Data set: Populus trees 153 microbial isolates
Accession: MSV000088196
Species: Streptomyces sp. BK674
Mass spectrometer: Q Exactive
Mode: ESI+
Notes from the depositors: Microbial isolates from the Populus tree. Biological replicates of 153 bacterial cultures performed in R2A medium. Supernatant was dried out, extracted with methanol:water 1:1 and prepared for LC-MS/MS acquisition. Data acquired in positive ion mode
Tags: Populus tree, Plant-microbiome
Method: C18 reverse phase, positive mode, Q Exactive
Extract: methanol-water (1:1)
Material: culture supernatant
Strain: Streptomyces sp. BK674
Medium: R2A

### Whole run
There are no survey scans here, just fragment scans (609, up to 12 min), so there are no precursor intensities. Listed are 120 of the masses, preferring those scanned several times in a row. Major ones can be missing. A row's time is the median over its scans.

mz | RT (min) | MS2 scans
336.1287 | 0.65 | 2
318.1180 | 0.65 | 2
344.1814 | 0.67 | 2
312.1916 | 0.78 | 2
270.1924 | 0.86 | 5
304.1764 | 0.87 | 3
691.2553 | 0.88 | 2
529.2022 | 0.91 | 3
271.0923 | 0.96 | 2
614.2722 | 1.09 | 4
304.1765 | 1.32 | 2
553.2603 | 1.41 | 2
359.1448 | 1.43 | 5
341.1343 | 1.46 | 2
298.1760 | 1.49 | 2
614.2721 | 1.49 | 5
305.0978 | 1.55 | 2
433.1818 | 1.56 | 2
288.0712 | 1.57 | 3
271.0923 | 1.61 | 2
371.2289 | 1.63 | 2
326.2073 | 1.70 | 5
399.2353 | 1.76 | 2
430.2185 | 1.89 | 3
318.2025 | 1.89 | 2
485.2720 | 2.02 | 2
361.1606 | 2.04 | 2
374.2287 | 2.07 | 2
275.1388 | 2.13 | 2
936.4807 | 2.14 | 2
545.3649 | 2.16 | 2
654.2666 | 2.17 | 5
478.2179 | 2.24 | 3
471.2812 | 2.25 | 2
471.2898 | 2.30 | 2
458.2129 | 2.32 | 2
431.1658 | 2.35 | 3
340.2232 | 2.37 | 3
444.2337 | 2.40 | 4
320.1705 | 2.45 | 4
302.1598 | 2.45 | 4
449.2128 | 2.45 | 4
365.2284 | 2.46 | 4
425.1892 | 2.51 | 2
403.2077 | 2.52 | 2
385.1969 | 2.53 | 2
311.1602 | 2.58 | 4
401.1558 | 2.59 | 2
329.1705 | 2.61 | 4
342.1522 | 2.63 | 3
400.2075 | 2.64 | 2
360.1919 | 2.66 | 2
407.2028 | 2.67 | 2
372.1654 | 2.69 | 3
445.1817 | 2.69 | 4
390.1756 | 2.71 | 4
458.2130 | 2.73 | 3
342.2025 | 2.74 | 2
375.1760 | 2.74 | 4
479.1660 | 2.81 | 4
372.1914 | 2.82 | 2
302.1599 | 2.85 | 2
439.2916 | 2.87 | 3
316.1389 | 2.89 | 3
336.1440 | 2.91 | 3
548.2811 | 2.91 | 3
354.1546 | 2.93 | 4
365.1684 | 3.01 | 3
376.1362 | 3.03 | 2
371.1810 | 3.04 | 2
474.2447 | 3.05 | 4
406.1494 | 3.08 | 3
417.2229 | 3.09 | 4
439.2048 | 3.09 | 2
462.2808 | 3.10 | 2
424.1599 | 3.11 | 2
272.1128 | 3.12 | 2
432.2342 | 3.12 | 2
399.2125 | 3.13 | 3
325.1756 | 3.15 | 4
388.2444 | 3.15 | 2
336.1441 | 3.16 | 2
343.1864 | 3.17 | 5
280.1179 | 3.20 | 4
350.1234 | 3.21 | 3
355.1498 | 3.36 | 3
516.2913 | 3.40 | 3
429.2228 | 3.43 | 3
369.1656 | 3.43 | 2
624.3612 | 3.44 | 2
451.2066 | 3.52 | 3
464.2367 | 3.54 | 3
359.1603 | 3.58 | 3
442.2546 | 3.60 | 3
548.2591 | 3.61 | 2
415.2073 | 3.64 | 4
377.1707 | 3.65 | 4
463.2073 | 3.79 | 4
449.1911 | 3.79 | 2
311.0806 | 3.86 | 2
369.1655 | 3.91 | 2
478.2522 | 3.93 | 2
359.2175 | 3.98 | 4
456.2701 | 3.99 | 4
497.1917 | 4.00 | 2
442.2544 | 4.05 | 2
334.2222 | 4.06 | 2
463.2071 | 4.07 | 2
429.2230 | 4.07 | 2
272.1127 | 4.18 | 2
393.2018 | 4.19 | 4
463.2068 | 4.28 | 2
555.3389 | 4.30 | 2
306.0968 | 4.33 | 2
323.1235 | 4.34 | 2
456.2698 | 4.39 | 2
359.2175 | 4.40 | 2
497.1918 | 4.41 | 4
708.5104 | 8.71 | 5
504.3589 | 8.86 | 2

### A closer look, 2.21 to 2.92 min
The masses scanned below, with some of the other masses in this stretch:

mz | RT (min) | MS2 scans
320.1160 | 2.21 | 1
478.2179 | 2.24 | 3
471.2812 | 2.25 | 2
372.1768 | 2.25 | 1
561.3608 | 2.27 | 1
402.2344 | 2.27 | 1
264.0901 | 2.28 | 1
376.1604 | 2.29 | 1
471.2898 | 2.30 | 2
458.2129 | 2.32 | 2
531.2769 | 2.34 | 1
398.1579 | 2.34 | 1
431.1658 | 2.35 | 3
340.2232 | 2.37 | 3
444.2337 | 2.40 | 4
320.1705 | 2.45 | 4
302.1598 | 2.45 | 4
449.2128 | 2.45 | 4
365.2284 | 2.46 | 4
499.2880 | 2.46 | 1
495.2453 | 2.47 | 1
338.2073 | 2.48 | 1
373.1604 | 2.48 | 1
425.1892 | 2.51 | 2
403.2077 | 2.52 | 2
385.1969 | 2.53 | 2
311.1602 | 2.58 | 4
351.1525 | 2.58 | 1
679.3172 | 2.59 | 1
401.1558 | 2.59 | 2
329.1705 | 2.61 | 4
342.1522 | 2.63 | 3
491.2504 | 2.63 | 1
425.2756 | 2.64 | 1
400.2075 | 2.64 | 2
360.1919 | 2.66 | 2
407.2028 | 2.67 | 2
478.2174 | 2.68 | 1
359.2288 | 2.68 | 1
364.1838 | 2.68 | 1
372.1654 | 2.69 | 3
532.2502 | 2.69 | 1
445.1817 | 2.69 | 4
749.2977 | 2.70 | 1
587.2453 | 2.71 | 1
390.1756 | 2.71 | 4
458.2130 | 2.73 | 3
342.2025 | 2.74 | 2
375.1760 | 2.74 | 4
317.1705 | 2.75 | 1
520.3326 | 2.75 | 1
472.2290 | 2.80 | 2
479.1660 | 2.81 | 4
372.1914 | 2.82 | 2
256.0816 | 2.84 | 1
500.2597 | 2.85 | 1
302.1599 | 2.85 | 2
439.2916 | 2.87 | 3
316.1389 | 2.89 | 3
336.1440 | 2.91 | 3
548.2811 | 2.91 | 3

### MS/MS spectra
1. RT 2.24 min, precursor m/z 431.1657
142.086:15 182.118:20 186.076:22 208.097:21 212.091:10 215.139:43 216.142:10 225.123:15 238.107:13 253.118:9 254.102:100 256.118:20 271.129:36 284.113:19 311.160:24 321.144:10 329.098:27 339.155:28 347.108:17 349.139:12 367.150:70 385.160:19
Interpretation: Likely formula C18H26N2O10 ([M+H]+, ion C18H27N2O10+). (p = 0.90) Likely class: Carboxylic acids and derivatives.

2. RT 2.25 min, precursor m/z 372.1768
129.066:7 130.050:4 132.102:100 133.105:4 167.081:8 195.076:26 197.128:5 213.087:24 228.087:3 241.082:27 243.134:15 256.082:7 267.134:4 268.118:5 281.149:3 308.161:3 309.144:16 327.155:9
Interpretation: Likely formula C16H25N3O7 ([M+H]+, ion C16H26N3O7+). (p = 0.71).
Possible structures (probability):
  0.05 Glu-Glu-Ile, CCC(C)C(NC(=O)C(CCC(=O)O)NC(=O)C(N)CCC(=O)O)C(=O)O as [M+H-H2O]+
  0.04 Glu-Glu-Leu, CC(C)CC(NC(=O)C(CCC(=O)O)NC(=O)C(N)CCC(=O)O)C(=O)O as [M+H-H2O]+
  0.04 CCC(C)C(NC(=O)C(CCC(=O)O)NC(=O)C1CCC(=O)N1)C(=O)O as [M+H]+ (in silico)
  0.87 other

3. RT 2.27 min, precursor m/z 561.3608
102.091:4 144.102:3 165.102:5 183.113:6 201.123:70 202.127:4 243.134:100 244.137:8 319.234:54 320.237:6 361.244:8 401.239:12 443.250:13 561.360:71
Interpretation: [M+H]+, C25H48N6O8, CC(=O)N(O)CCCCCNC(=O)CCC(=O)N(O)CCCCCNC(=O)CCC(=O)N(O)CCCCCN, deferoxamine [level 2]. Compound class: Organic acids and derivatives / Carboxylic acids and derivatives.

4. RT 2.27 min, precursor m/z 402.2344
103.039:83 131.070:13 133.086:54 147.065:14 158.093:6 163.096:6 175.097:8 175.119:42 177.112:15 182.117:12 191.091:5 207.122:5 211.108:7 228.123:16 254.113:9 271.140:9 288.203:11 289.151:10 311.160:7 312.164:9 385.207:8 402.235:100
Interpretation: Likely formula C17H31N5O6 ([M+H]+, ion C17H32N5O6+). (p = 0.98) Likely class: Carboxylic acids and derivatives.

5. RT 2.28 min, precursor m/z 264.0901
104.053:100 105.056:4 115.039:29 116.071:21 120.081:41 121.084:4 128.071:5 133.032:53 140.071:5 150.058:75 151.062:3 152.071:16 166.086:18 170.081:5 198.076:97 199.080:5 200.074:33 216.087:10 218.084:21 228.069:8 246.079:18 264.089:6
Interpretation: Likely formula C10H17NO5S ([M+H]+, ion C10H18NO5S+). (p = 0.95)

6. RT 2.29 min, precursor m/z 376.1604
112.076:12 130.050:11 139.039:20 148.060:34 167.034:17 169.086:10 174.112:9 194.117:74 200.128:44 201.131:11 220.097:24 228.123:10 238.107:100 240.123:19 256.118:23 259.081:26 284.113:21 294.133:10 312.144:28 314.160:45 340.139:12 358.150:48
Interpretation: Ion formula C16H26NO9+; adduct and structure open. (p = 0.99)

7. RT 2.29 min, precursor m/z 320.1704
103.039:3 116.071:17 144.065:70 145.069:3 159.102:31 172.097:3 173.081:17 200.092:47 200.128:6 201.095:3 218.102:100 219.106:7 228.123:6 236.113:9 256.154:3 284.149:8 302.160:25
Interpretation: Likely formula C14H25NO7 ([M+H]+, ion C14H26NO7+). (p = 0.89) Likely class: Carboxylic acids and derivatives.

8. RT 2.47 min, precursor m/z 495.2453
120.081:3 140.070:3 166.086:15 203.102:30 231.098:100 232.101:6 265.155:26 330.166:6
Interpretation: Likely formula C23H34N4O8 ([M+H]+, ion C23H35N4O8+). (p = 1.00).
Possible structures for C23H34N4O8 [M+H]+ (probability):
  0.17 CC(C)C(NC(=O)C(CCC(=O)O)NC(=O)C(N)C(C)O)C(=O)NC(Cc1ccccc1)C(=O)O (in silico)
  0.83 other

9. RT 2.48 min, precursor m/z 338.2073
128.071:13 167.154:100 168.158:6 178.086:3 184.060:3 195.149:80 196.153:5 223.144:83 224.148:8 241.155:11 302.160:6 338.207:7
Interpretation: Likely formula C17H27N3O4 ([M+H]+, ion C17H28N3O4+). (p = 0.89) Likely class: Carboxylic acids and derivatives.

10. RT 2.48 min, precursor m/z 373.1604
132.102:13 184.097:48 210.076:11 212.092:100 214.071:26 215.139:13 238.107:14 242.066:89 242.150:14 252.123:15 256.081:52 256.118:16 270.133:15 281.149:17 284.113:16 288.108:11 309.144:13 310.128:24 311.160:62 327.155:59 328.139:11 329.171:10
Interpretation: Likely formula C16H24N2O8 ([M+H]+, ion C16H25N2O8+). (p = 0.89) Likely class: Carboxylic acids and derivatives.

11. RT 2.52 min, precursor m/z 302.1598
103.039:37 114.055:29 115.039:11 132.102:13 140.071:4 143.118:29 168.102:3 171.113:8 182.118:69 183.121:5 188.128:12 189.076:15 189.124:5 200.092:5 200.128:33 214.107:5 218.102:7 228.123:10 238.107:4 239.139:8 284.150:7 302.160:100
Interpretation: This mass peaks at the same time as that of scan 7, and together they fit one molecule, C14H25NO7, as [M+H]+ there and [M+H-H2O]+ here. The ion is then C14H24NO6+.

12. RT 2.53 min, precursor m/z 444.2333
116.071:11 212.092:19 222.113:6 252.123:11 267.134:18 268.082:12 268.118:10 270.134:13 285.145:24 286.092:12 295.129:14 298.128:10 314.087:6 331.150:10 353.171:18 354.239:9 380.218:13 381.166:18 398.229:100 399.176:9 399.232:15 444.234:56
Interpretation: Likely formula C20H33N3O8 ([M+H]+, ion C20H34N3O8+). (p = 0.92) Likely class: Carboxylic acids and derivatives.

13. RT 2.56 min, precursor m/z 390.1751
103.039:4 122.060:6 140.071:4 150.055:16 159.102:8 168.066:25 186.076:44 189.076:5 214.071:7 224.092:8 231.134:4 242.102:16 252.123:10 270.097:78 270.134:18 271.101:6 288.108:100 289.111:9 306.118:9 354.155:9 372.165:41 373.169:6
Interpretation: Ion formula C17H28NO9+; adduct and structure open. (p = 1.00) Likely class: Carboxylic acids and derivatives.

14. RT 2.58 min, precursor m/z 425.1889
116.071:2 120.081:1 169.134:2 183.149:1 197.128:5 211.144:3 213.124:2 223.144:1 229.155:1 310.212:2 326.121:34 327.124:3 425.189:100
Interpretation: Likely formula C18H30N2O8 ([M+Na]+, ion C18H30N2NaO8+). Another ion of the same compound would help confirm this. (p = 0.91)

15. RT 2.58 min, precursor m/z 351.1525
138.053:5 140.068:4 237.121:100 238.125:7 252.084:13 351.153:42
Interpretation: Likely formula C15H24N2O6 ([M+Na]+, ion C15H24N2NaO6+). (p = 0.99) Likely class: Carboxylic acids and derivatives.

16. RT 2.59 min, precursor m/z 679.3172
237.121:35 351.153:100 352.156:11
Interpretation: Appears at about the same time as scan 15, and together they fit one molecule, C15H24N2O6, as [M+Na]+ there and [2M+Na]+ here. That would make the ion C30H48N4NaO12+.

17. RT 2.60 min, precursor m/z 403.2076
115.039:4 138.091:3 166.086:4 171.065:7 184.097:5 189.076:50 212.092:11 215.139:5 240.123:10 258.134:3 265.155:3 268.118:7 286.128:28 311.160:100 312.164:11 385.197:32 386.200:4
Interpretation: Appears at about the same time as scan 14, and together they fit one molecule, C18H30N2O8, as [M+Na]+ there and [M+H]+ here. The ion is then C18H31N2O8+.

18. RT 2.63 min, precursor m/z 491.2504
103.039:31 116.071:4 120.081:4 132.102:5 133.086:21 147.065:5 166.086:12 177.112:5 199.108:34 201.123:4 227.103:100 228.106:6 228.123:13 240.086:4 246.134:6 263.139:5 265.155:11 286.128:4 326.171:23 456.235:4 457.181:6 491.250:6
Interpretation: Likely formula C24H34N4O7 ([M+H]+, ion C24H35N4O7+). (p = 0.95).
Possible structures for C24H34N4O7 [M+H]+ (probability):
  0.13 CC(C)C(NC(=O)C(CCC(=O)O)NC(=O)C1CCCN1)C(=O)NC(Cc1ccccc1)C(=O)O (in silico)
  0.87 other

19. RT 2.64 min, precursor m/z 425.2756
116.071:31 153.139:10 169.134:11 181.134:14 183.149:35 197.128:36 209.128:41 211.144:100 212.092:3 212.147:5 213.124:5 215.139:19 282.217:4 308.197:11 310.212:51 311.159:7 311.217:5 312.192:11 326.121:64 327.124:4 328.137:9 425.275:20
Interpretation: Likely formula C21H36N4O5 ([M+H]+, ion C21H37N4O5+). (p = 0.96)

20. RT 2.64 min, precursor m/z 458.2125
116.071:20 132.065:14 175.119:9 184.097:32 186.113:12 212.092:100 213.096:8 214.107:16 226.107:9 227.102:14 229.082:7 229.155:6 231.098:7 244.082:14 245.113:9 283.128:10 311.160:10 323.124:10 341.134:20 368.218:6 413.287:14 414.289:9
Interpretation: Likely formula C20H31N3O9 ([M+H]+, ion C20H32N3O9+). (p = 0.91)

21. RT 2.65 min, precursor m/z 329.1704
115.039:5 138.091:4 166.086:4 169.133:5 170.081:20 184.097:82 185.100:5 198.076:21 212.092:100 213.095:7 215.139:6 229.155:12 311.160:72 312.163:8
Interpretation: Appears at about the same time as scan 15, and together they fit one molecule, C15H24N2O6, as [M+Na]+ there and [M+H]+ here. The ion is then C15H25N2O6+.

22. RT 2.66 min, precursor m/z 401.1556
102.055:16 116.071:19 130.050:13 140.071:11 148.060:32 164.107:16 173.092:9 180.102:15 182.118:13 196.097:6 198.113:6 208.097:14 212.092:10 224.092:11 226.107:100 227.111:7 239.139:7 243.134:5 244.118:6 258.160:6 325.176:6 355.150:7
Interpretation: Ion formula probably C17H25N2O9+. (p = 0.72)

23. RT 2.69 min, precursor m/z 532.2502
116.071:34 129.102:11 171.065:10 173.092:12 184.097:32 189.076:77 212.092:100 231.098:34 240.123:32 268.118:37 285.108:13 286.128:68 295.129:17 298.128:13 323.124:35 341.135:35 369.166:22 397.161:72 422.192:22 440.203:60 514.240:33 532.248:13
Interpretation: Precursor loses H2O to 514.240. Fragments with one fitting formula: 173.092 C7H13N2O3+, 129.102 C6H13N2O+, 116.071 C5H10NO2+. Tentative formulas, best first: C23H38N3O11+ 0.36. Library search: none.

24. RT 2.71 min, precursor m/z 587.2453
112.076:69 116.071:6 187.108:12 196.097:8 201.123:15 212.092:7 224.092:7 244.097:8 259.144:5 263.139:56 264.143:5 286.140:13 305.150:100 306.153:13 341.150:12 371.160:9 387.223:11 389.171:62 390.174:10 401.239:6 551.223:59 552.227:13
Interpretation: Likely formula C26H38N2O13 ([M+H]+, ion C26H39N2O13+). (p = 0.92)

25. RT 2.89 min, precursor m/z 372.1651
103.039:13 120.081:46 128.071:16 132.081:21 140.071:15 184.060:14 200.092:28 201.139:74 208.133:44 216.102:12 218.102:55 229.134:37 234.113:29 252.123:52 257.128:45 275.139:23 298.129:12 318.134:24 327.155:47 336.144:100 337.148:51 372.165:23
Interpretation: Likely formula C17H25NO8 ([M+H]+, ion C17H26NO8+). (p = 0.94)

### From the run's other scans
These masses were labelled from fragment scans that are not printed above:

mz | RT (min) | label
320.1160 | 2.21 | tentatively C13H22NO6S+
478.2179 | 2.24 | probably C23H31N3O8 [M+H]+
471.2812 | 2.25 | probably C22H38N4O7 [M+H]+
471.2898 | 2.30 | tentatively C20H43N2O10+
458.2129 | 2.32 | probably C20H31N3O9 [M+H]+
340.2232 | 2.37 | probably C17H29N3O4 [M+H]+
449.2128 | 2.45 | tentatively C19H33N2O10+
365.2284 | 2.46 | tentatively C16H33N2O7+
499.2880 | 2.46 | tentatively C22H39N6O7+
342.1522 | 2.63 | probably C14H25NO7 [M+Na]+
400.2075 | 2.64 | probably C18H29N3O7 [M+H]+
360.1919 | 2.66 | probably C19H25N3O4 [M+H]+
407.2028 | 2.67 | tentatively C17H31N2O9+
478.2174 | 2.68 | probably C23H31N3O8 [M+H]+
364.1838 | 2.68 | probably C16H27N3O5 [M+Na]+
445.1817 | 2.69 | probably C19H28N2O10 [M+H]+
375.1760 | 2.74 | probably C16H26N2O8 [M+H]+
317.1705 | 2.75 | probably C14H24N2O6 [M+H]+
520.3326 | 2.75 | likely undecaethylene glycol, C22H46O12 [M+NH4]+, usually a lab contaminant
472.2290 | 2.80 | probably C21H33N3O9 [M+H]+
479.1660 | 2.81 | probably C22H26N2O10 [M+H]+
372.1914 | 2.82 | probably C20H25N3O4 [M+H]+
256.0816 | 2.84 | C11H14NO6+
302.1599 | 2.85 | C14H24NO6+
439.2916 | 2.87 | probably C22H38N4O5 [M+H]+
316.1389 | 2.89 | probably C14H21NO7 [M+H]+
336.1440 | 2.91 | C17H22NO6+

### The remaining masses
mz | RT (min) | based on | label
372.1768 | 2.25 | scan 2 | probably C16H25N3O7 [M+H]+
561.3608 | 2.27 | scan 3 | putatively deferoxamine, C25H48N6O8 [M+H]+
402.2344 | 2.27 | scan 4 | probably C17H31N5O6 [M+H]+
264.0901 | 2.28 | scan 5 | probably C10H17NO5S [M+H]+
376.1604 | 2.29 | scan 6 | C16H26NO9+
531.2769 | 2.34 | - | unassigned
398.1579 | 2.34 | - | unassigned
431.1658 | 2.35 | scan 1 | probably C18H26N2O10 [M+H]+
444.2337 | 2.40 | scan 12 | probably C20H33N3O8 [M+H]+
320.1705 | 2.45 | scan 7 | probably C14H25NO7 [M+H]+
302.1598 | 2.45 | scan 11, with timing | probably [M+H-H2O]+ of the molecule that gives 320.1705 (C14H25NO7)
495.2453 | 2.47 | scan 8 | probably C23H34N4O8 [M+H]+
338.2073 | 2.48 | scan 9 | probably C17H27N3O4 [M+H]+
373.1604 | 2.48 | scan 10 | probably C16H24N2O8 [M+H]+
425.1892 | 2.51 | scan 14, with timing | probably [M+Na]+ of the molecule that gives 403.2077 (C18H30N2O8)
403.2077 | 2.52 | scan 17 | probably C18H30N2O8 [M+H]+
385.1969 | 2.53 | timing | probably [M+H-H2O]+ of the molecule that gives 403.2077 (C18H30N2O8)
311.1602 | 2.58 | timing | probably [M+H-H2O]+ of the molecule that gives 329.1705 (C15H24N2O6)
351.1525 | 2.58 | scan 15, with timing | probably [M+Na]+ of the molecule that gives 329.1705 (C15H24N2O6)
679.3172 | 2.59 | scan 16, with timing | probably [2M+Na]+ of the molecule that gives 329.1705 (C15H24N2O6)
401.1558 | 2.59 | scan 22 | tentatively C17H25N2O9+
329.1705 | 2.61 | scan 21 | probably C15H24N2O6 [M+H]+
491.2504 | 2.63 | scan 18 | probably C24H34N4O7 [M+H]+
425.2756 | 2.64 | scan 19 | probably C21H36N4O5 [M+H]+
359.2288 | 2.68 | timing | probably [M+NH4]+ of the molecule that gives 364.1838 (C16H27N3O5)
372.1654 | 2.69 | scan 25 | probably C17H25NO8 [M+H]+
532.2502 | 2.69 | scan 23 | unassigned
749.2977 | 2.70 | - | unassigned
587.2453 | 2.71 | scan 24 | probably C26H38N2O13 [M+H]+
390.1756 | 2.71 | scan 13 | C17H28NO9+
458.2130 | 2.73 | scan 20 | probably C20H31N3O9 [M+H]+
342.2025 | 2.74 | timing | probably [M+H]+ of the molecule that gives 364.1838 (C16H27N3O5)
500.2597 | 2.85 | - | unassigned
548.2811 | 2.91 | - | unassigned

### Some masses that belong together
- At 2.45 min, 2 masses probably come from one molecule, C14H25NO7: 320.1705 [M+H]+ and 302.1598 [M+H-H2O]+.
- At 2.52 min, 3 masses probably come from one molecule, C18H30N2O8: 403.2077 [M+H]+, 425.1892 [M+Na]+ and 385.1969 [M+H-H2O]+.
- At 2.61 min, 4 masses probably come from one molecule, C15H24N2O6: 329.1705 [M+H]+, 351.1525 [M+Na]+, 311.1602 [M+H-H2O]+ and 679.3172 [2M+Na]+.
- At 2.68 min, 3 masses probably come from one molecule, C16H27N3O5: 364.1838 [M+Na]+, 342.2025 [M+H]+ and 359.2288 [M+NH4]+.